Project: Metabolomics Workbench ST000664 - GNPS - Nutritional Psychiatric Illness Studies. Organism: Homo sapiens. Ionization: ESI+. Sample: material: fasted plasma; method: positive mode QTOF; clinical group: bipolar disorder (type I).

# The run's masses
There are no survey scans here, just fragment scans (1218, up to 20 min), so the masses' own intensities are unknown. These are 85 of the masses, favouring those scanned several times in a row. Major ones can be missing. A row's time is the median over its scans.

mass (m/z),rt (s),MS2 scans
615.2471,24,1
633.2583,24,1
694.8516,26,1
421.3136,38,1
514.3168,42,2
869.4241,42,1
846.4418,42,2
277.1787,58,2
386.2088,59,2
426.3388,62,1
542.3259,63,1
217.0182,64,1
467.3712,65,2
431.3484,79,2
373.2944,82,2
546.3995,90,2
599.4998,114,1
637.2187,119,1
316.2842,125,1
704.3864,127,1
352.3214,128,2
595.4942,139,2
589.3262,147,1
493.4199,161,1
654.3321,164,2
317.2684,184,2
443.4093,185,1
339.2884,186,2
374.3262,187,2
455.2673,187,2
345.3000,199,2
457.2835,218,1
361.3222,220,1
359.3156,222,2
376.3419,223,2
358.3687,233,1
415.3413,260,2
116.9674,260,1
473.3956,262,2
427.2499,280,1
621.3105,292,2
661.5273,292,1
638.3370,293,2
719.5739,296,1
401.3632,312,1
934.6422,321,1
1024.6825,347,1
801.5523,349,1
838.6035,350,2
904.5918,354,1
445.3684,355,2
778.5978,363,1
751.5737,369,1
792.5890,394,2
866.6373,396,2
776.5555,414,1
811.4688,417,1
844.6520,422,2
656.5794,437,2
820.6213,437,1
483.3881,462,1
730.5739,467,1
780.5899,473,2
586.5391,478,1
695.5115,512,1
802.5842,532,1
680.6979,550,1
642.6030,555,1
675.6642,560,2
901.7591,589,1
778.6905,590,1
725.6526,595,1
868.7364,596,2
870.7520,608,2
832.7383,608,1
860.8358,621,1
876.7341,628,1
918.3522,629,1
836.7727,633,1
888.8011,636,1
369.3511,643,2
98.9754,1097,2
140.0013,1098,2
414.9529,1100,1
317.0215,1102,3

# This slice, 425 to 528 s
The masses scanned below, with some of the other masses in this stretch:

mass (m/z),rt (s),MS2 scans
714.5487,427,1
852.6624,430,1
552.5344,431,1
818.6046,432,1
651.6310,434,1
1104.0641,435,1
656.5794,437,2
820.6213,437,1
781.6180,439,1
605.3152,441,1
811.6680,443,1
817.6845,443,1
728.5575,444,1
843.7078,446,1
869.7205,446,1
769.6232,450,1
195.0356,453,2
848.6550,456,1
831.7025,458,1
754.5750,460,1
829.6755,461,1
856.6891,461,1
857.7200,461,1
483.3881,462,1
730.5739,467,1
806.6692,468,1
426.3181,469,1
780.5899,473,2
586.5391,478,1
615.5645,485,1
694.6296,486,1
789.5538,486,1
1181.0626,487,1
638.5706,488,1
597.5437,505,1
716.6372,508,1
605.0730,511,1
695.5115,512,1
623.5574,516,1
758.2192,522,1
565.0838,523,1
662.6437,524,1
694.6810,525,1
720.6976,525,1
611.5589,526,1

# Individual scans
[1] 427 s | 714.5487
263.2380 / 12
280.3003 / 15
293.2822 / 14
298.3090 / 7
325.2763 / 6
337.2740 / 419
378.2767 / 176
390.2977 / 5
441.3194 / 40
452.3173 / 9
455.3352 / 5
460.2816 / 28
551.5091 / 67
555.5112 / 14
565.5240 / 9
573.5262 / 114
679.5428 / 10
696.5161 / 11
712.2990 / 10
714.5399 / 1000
Tentative composition C40H77NO7P+.

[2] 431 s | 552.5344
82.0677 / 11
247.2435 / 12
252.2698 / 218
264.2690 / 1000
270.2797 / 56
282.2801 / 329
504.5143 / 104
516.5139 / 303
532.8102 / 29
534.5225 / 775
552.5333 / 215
ceramide; Cer 18:1;O2/17:0; C35H69NO3; [M+H]+.

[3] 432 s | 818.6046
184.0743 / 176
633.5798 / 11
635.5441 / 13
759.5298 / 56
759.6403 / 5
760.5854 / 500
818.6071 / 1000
Mass differences fit C3H9N to 759.5298. Tentative composition C48H85NO7P+.

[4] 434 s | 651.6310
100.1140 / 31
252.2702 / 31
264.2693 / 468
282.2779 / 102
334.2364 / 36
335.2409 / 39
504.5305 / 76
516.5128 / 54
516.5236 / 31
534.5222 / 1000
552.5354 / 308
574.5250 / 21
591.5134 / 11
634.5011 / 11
Likely inorganic or metal-containing ion.

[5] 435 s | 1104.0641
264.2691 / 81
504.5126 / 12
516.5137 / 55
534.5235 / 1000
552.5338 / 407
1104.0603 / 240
Comes out with scan 2, and together they fit one molecule, C35H69NO3, as [M+H]+ there and [2M+H]+ here. So this ion is probably C70H139N2O6+.

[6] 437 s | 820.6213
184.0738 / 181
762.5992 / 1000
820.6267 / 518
Tentative composition C48H87NO7P+. A better scan would help confirm this.

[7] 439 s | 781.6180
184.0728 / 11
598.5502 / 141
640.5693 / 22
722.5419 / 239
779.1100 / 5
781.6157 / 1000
The ion is C43H87N2NaO6P+.

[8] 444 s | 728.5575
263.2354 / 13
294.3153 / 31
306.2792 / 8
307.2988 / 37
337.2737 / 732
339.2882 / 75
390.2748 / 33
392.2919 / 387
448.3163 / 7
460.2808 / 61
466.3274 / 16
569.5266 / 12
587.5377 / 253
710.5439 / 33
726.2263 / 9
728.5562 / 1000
Mass differences fit C2H8NO4P to 587.5377. Tentatively the lipid PE O-36:3 (C41H78NO7P, [M+H]+).

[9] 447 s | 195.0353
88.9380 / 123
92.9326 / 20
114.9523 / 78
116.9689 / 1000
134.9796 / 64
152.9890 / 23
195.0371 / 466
Likely inorganic or metal-containing ion.

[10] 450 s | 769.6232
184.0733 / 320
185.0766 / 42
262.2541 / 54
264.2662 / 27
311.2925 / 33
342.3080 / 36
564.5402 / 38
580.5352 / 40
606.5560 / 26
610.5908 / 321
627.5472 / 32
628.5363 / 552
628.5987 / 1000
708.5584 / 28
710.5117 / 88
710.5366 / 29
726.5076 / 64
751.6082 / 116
The ion is C44H86N2O6P+.

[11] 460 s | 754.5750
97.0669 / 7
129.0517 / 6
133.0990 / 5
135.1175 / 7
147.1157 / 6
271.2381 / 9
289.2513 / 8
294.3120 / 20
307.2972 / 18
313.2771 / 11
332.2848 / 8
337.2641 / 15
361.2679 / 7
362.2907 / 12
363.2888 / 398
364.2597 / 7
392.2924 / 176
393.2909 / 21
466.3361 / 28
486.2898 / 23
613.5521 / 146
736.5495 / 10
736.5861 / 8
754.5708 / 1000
Tentatively the lipid PE O-38:4 (C43H80NO7P, [M+H]+).

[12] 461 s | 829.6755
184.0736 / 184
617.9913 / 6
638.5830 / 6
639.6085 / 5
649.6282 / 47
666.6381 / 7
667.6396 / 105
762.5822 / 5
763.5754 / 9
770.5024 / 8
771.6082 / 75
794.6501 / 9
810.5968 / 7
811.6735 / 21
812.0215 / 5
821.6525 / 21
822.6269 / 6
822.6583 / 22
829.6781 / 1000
Tentatively the lipid SM 42:2;O3 (C47H93N2O7P, [M+H]+).

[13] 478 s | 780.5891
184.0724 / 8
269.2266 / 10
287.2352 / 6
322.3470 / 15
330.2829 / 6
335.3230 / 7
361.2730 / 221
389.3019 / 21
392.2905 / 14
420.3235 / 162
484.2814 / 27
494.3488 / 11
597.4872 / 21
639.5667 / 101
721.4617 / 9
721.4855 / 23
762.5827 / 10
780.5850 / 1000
[M+H]+ of C45H82NO7P. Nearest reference: PE O-40:5; the fit is partial. Sum composition; the individual chains are not resolved.

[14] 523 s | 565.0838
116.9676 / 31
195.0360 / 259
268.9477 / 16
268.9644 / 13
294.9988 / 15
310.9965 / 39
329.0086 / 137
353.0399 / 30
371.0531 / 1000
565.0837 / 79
Formula candidates: C27H22N2O8PS+ 0.10. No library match.

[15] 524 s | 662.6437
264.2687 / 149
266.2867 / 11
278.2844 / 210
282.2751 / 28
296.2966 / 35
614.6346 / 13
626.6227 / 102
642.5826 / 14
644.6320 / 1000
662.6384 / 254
Mass differences fit H2O to 644.6320, 2 H2O to 626.6227. Tentatively the lipid Cer 43:2;O2 (C43H83NO3, [M+H]+).

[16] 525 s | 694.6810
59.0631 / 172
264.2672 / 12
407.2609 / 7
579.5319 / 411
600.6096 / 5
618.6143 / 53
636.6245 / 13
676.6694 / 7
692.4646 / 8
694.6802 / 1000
Likely inorganic or metal-containing ion.

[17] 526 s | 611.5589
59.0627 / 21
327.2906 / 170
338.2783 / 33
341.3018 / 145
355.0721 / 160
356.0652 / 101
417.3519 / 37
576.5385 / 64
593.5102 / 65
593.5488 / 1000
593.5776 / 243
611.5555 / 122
Mass differences fit H2O to 593.5488. Tentative composition C38H75O5+.

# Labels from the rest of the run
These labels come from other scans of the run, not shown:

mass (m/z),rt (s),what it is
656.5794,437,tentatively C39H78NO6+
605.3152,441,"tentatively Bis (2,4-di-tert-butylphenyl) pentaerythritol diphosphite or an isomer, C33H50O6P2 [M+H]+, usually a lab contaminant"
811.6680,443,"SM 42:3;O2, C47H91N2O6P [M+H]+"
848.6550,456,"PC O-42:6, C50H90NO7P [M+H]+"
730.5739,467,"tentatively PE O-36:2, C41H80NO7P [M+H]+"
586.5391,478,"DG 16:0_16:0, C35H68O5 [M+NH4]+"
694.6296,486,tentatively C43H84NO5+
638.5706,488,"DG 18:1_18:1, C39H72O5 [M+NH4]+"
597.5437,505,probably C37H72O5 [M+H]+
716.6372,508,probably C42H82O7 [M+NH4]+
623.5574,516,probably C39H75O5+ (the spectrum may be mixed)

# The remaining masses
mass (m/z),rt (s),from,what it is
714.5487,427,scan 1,tentatively C40H77NO7P+
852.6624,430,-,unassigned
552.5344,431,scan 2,"Cer 18:1;O2/17:0, C35H69NO3 [M+H]+"
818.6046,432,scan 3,tentatively C48H85NO7P+
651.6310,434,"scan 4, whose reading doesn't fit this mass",unassigned
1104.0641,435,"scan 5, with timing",probably [2M+H]+ of the molecule that gives 552.5344 (Cer 18:1;O2/17:0)
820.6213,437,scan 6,tentatively C48H87NO7P+
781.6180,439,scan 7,probably C43H87N2NaO6P+
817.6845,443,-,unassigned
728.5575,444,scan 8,"tentatively PE O-36:3, C41H78NO7P [M+H]+"
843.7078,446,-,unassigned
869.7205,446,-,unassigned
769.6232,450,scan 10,C44H86N2O6P+
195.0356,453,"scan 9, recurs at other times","probably an inorganic or metal-containing ion (perhaps background, or a peak's tail)"
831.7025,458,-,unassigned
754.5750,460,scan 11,"tentatively PE O-38:4, C43H80NO7P [M+H]+"
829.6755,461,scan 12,"tentatively SM 42:2;O3, C47H93N2O7P [M+H]+"
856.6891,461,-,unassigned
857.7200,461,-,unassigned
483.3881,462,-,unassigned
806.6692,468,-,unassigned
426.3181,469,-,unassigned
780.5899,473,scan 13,"tentatively PE O-40:5 or an isomer, C45H82NO7P [M+H]+"
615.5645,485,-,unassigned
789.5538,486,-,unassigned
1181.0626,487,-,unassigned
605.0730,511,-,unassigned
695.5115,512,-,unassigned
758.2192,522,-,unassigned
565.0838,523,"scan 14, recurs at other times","unassigned (perhaps background, or a peak's tail)"
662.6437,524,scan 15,"tentatively Cer 43:2;O2, C43H83NO3 [M+H]+"
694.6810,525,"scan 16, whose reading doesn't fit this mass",unassigned
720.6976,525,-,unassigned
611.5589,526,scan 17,tentatively C38H75O5+

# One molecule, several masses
- At 431 s, 2 masses probably come from one molecule, Cer 18:1;O2/17:0 (C35H69NO3): 552.5344 [M+H]+ and 1104.0641 [2M+H]+.